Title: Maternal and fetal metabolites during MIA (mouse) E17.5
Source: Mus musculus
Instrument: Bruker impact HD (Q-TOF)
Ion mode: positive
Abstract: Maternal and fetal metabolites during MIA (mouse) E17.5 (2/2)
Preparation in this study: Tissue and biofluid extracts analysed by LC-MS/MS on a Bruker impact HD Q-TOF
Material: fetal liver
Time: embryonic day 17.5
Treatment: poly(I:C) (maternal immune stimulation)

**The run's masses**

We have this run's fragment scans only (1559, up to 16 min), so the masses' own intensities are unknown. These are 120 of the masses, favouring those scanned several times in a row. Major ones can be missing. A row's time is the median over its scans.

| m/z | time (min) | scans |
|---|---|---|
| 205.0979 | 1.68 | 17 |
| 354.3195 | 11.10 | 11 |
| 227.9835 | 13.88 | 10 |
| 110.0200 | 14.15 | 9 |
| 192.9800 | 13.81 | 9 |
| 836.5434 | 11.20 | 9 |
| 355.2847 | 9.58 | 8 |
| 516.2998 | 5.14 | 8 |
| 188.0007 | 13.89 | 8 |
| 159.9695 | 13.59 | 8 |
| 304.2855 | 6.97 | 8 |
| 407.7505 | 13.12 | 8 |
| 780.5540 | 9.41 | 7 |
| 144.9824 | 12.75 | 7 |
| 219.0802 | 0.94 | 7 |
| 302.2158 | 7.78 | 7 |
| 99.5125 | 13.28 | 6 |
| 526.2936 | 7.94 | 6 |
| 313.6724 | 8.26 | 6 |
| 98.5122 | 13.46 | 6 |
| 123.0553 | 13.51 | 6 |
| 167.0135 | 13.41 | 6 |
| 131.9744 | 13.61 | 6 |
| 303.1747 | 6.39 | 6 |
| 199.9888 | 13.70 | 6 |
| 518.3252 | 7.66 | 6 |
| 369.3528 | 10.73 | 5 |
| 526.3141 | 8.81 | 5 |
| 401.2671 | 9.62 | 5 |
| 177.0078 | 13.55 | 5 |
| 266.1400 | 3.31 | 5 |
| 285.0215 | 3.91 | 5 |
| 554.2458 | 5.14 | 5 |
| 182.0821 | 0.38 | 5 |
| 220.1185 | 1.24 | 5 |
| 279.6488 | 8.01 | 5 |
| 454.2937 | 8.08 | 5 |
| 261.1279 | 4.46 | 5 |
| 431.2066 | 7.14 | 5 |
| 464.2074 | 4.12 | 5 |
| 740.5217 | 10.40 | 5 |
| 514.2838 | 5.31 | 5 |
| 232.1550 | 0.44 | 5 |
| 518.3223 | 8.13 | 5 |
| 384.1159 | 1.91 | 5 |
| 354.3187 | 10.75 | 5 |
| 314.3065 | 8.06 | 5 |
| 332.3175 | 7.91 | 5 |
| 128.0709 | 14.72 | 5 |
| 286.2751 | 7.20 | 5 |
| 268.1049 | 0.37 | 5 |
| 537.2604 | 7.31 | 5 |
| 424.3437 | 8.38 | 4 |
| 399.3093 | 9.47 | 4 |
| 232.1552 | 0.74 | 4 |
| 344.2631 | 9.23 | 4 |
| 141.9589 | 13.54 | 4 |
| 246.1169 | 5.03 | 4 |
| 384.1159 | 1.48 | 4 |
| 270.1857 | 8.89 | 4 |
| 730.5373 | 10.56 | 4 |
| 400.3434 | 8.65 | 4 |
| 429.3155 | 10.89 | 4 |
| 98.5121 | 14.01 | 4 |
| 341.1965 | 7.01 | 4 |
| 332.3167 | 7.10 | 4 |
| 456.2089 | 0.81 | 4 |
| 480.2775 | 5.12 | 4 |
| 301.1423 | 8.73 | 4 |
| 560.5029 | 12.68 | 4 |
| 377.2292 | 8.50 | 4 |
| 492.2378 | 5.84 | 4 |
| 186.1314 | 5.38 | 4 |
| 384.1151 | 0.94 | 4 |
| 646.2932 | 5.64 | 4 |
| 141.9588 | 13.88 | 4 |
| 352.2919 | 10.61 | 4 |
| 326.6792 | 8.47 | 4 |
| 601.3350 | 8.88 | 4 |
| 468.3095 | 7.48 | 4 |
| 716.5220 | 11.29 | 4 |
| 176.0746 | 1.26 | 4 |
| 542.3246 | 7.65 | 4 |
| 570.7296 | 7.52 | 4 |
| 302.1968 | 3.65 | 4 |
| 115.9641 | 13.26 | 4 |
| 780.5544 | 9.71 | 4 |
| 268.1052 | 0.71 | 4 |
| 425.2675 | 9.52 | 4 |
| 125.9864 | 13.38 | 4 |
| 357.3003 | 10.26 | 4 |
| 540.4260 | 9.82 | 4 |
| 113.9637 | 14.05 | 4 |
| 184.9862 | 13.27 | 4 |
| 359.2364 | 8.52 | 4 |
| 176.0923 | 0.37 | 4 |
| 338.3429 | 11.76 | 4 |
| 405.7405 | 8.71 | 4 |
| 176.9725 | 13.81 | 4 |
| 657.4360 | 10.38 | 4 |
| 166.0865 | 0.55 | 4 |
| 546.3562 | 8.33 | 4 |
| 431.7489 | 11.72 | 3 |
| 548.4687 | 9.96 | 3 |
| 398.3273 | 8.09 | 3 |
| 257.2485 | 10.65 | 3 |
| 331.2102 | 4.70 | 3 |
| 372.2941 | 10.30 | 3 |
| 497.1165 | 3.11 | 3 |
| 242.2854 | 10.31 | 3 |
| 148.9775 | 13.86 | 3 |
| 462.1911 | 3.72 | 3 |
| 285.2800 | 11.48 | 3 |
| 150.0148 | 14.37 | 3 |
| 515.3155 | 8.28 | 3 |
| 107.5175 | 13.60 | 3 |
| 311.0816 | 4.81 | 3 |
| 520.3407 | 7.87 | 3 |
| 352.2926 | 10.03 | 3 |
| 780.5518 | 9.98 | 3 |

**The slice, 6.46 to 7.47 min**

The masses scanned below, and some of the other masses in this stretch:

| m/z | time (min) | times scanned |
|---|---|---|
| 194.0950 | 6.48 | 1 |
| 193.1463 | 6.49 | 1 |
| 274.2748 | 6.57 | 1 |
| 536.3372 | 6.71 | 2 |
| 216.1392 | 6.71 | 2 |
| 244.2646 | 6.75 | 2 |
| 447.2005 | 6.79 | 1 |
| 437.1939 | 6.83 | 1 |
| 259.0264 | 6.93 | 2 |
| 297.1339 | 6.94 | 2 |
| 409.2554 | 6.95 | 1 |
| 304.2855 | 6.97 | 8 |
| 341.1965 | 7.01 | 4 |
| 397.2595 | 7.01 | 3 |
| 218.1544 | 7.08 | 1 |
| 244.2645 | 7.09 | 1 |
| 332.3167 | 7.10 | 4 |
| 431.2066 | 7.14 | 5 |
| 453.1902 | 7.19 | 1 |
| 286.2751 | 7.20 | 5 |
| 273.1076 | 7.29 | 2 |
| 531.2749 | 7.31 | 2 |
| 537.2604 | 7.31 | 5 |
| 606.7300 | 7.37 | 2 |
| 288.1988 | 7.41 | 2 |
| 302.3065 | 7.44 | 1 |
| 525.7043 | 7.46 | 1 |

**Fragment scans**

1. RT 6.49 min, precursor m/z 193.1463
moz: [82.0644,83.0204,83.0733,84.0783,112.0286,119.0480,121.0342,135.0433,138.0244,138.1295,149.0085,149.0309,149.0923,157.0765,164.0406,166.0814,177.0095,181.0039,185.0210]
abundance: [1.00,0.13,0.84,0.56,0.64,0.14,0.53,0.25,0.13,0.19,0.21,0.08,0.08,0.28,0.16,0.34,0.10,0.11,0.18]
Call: No confident match or formula.

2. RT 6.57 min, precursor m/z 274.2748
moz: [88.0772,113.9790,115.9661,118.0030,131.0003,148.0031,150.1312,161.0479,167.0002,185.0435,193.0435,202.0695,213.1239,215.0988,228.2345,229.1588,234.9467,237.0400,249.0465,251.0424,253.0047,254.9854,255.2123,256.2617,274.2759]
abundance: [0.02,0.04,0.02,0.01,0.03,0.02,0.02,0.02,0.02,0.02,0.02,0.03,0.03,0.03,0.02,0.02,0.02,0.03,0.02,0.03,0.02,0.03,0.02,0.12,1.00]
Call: Tentative composition C16H36NO2+.

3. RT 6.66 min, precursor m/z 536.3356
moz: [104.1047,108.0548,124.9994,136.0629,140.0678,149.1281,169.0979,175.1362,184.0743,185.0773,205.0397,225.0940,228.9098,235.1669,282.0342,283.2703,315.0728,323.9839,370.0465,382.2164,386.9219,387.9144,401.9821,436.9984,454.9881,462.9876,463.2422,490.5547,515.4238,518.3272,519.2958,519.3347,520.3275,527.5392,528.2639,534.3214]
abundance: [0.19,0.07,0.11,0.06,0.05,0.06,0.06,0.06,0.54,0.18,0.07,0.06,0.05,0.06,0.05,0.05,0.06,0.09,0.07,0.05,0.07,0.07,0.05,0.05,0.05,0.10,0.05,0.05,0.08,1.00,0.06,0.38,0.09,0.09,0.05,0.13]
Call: Probably PC 18:1, C26H50NO8P, as [M+H]+. A better scan would help confirm this. (p = 0.71)

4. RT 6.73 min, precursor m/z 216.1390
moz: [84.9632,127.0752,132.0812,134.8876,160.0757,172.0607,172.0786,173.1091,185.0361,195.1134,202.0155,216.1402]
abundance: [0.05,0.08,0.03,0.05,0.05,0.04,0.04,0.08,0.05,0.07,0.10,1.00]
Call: Tentative composition C14H18NO+. A better scan would help confirm this.

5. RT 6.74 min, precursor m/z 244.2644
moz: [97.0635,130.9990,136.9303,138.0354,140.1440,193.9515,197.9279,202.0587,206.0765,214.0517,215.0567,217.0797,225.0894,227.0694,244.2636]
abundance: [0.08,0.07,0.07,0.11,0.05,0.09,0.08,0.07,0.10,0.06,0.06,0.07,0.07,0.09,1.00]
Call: Tentative composition C15H34NO+. A better scan would help confirm this.

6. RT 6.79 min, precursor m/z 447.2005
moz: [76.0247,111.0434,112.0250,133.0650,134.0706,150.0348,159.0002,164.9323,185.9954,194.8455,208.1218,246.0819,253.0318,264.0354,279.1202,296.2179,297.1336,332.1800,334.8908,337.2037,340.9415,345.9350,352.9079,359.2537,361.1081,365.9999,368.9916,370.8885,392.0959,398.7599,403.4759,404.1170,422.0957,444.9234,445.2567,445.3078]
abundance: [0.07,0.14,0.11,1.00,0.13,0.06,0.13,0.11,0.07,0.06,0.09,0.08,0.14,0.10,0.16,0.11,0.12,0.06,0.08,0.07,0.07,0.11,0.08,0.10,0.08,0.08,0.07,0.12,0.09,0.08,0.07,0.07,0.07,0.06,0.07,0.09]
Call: [M+Na]+ of C22H32O8; best candidate, uncertain: Didrovaltrate, CC(=O)OC1CC2C(COC(=O)CC(C)C)=COC(OC(=O)CC(C)C)C2C12CO2. (p = 0.56).
Candidates for C22H32O8 [M+Na]+, with the chance of each:
Didrovaltrate, CC(=O)OC1CC2C(COC(=O)CC(C)C)=COC(OC(=O)CC(C)C)C2C12CO2 0.56
something else 0.44

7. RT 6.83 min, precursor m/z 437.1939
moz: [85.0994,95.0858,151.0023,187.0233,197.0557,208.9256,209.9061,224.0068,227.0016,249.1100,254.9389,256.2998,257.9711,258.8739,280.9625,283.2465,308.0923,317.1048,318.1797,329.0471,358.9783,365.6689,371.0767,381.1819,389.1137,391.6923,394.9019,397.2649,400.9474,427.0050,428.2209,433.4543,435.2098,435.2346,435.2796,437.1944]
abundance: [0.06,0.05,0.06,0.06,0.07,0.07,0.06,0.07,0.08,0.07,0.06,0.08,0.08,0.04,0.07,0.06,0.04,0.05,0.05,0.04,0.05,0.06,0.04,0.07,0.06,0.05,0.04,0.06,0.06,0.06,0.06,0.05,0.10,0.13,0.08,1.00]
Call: Tentative composition C24H30NaO6+. This ion alone may not settle the call.

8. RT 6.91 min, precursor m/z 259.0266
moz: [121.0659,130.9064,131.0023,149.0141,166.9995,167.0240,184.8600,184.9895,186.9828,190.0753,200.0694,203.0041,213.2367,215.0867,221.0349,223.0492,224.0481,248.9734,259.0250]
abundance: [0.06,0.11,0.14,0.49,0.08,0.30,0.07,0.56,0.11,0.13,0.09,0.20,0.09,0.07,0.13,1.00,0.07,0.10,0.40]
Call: Reads as metal adduct ion. (p = 0.63)

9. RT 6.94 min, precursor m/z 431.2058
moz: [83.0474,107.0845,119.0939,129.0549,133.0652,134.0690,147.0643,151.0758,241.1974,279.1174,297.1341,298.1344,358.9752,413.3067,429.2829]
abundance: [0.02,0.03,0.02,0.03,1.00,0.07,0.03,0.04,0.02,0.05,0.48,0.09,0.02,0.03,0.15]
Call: Tentative composition C24H31O7+. A better scan would help confirm this. (p = 0.85)

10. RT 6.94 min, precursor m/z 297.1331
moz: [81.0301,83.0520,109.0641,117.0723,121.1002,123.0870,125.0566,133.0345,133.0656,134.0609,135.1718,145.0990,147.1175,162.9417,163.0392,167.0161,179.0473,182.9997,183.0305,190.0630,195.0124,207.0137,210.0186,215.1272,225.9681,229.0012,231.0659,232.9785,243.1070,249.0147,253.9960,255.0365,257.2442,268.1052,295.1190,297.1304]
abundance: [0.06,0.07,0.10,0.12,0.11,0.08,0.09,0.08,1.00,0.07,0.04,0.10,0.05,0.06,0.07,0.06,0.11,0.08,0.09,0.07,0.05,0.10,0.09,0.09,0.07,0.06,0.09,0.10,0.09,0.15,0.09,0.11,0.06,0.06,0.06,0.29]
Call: Formula candidates: C15H21O6+, score 0.08. Mass differences fit C6H8O6 to 121.1002. Small ions: 147.1175 C11H15+.

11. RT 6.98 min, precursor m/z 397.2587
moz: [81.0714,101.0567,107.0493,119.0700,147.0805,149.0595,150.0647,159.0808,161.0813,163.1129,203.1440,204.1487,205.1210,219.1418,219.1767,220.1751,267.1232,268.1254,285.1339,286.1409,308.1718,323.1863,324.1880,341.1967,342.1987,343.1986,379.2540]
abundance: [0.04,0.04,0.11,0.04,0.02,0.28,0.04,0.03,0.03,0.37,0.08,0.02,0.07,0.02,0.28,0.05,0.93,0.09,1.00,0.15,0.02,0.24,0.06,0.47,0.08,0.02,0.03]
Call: [M+H]+ of C22H36O6; a weak lead is CC(C)(C)c1cc(CCC(=O)OCC(CO)(CO)CO)cc(C(C)(C)C)c1O or something close to it. (p = 0.53). Class: Fatty Acyls.
Candidates for C22H36O6 [M+H]+, with the chance of each:
CC(C)(C)c1cc(CCC(=O)OCC(CO)(CO)CO)cc(C(C)(C)C)c1O 0.45
something else 0.55

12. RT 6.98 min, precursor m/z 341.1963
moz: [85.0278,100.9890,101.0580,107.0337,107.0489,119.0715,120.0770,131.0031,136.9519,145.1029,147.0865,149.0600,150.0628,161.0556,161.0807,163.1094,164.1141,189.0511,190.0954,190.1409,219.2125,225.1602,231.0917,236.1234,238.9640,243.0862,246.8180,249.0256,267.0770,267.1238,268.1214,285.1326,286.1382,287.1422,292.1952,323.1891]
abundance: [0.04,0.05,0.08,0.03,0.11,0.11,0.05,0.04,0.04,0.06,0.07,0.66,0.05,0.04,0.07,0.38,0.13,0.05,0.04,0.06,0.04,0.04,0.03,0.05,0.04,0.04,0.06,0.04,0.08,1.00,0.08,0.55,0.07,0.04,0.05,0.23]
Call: Formula candidates: C18H29O6+, score 0.93. Top candidate: [M+H]+ of C18H28O6. Small ions: 119.0715 C5H11O3+.

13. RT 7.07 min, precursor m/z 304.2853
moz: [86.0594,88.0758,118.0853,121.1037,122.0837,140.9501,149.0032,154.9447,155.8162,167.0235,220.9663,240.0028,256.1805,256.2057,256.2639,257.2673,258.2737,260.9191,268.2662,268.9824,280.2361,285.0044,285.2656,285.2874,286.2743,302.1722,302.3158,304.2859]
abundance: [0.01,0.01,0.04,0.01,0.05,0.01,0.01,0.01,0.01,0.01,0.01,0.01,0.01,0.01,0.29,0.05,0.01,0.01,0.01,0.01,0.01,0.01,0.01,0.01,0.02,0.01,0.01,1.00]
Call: Tentative composition C17H38NO3+. A better scan would help confirm this. (p = 0.79)

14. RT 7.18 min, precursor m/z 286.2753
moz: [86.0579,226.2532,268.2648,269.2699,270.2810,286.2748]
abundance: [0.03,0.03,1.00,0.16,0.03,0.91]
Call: Ion C17H36NO2+, likely [M+H]+ of C17H35NO2; structure open. (p = 0.90)

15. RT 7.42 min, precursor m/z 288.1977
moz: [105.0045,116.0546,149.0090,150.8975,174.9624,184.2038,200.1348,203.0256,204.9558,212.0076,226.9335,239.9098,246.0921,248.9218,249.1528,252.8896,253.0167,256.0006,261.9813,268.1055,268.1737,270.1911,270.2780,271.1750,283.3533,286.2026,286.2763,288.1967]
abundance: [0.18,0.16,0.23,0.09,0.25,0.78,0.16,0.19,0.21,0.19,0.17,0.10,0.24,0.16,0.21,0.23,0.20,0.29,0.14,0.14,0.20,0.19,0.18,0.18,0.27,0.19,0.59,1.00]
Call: Tentative composition C18H26NO2+. The call may need more than this one scan.

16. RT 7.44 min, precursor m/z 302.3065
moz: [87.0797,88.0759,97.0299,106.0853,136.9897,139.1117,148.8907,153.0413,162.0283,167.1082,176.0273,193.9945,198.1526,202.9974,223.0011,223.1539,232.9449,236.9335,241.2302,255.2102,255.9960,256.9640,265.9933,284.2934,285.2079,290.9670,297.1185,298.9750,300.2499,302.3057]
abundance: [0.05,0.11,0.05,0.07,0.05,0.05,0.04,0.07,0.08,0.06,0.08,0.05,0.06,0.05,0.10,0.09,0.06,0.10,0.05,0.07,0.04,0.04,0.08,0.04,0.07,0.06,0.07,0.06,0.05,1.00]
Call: Tentative composition C18H40NO2+.

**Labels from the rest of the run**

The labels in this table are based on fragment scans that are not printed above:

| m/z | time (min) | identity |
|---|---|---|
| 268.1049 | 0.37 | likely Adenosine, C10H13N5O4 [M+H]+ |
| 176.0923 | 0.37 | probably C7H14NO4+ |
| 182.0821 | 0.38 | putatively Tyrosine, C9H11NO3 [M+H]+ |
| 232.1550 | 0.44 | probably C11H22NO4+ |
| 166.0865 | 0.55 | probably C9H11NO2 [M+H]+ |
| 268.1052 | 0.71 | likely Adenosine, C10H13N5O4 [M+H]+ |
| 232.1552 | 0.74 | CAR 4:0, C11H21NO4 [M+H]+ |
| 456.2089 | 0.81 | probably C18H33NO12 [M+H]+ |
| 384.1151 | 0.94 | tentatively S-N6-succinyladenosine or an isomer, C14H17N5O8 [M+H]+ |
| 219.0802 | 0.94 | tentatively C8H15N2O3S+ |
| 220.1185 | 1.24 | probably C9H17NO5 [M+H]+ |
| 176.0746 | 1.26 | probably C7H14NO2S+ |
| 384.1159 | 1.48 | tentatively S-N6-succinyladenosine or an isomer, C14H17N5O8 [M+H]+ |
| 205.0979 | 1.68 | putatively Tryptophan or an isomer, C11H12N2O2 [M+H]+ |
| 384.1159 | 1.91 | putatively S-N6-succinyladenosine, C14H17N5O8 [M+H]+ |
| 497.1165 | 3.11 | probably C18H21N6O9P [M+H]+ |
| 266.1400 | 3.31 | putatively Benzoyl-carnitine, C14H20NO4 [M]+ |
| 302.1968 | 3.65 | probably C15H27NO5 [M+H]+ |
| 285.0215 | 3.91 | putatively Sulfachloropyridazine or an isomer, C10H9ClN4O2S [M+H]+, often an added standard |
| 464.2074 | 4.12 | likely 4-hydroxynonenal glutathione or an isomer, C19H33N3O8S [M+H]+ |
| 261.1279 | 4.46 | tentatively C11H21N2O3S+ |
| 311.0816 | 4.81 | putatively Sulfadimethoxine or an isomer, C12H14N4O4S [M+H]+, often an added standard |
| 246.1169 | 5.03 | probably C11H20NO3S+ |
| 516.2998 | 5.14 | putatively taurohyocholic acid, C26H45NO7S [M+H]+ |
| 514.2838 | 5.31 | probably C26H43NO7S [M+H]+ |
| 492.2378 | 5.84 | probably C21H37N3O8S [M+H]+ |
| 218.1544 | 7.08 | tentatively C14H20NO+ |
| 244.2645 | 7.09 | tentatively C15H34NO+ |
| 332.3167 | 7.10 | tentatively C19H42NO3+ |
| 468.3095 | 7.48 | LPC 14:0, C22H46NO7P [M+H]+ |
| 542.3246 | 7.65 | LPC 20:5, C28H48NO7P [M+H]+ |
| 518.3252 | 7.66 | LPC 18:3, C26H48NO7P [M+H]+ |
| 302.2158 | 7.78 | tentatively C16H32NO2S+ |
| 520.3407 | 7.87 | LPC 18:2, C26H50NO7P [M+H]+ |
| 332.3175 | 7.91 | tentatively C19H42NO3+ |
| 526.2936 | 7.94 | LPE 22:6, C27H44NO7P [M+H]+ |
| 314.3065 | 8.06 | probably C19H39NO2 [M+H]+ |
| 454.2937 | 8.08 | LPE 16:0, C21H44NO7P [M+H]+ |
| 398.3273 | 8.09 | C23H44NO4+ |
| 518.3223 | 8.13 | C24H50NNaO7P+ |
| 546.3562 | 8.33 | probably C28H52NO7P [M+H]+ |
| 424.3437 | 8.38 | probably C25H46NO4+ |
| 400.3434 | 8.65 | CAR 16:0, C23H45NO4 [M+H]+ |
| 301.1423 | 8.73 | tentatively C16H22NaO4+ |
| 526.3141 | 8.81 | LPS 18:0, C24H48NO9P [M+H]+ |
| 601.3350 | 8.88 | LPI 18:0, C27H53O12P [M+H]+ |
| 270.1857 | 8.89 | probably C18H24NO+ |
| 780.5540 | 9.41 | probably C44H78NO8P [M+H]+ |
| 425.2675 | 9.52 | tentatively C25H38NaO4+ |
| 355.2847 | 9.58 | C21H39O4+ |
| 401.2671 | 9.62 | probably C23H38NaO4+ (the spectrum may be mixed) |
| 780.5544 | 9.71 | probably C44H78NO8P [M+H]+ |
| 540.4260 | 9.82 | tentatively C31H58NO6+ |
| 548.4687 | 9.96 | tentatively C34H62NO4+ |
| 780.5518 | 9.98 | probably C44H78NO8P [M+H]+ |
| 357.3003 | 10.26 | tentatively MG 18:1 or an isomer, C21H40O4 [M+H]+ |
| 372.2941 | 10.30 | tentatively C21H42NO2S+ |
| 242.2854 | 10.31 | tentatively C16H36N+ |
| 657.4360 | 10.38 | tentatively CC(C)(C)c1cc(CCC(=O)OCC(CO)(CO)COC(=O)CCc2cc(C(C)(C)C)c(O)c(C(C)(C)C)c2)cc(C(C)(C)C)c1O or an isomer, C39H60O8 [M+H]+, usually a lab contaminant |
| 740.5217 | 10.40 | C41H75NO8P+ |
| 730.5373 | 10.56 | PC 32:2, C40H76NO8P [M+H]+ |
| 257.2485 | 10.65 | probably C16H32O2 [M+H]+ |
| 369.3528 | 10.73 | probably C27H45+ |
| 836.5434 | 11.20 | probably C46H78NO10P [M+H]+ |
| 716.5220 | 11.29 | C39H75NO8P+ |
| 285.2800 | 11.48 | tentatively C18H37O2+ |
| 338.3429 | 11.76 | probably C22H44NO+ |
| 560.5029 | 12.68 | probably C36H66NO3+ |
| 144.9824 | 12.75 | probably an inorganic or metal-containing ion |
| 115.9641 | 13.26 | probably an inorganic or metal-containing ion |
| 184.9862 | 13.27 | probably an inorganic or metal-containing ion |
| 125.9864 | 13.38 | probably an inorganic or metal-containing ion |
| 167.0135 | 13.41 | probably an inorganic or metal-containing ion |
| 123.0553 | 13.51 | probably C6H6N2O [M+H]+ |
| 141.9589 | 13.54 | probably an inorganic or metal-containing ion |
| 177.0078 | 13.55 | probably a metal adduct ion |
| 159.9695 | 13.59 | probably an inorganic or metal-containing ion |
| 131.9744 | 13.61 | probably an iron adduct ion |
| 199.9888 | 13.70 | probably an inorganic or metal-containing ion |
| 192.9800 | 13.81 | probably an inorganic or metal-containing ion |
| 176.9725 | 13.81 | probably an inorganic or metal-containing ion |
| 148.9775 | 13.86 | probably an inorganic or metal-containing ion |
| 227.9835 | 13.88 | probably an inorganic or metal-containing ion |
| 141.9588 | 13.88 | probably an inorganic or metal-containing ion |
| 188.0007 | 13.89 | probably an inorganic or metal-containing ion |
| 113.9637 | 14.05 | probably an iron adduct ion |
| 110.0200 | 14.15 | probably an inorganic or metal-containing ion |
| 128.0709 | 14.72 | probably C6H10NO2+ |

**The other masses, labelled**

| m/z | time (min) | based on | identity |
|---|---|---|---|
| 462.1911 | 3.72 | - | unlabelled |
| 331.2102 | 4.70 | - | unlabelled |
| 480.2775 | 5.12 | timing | probably [M+H-2H2O]+ of the molecule that gives 516.2998 (putatively taurohyocholic acid) |
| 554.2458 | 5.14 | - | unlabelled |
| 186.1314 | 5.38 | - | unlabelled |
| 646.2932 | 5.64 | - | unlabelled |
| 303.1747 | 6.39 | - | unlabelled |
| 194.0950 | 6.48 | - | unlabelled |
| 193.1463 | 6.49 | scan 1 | unlabelled |
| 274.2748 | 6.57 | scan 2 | tentatively C16H36NO2+ |
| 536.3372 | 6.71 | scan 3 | likely PC 18:1, C26H50NO8P [M+H]+ |
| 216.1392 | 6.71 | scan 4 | tentatively C14H18NO+ |
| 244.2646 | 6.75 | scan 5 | tentatively C15H34NO+ |
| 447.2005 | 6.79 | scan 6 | tentatively Didrovaltrate, C22H32O8 [M+Na]+ |
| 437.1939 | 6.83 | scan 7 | tentatively C24H30NaO6+ |
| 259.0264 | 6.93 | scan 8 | probably a metal adduct ion |
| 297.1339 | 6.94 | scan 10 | unlabelled |
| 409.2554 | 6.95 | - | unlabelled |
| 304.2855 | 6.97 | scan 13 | tentatively C17H38NO3+ |
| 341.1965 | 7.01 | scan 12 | unlabelled |
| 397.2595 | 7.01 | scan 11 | tentatively CC(C)(C)c1cc(CCC(=O)OCC(CO)(CO)CO)cc(C(C)(C)C)c1O or an isomer, C22H36O6 [M+H]+, usually a lab contaminant |
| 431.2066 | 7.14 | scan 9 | tentatively C24H31O7+ |
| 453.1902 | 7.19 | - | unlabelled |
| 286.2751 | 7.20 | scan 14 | probably C17H35NO2 [M+H]+ |
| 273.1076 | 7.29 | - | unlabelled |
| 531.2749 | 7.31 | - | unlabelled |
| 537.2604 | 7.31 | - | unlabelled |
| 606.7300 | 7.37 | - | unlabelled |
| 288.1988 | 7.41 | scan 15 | tentatively C18H26NO2+ |
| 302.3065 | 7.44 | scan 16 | tentatively C18H40NO2+ |
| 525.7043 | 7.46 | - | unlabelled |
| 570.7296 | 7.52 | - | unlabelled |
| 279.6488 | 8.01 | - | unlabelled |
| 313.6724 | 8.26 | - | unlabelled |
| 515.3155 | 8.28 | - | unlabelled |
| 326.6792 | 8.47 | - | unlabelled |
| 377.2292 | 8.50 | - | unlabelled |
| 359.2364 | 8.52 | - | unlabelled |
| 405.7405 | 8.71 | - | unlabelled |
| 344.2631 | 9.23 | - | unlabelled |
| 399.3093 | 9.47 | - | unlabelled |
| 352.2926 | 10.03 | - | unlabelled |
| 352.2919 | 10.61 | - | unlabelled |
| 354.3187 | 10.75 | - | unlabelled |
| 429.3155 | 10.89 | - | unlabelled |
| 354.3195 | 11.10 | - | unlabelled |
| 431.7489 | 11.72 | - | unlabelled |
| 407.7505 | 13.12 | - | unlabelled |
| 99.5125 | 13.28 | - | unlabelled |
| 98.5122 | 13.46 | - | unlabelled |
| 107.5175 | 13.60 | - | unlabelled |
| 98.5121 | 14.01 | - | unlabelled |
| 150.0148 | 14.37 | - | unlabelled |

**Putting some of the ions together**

- At 5.14 min, 2 masses probably come from one molecule, putatively taurohyocholic acid (C26H45NO7S): 516.2998 [M+H]+ and 480.2775 [M+H-2H2O]+.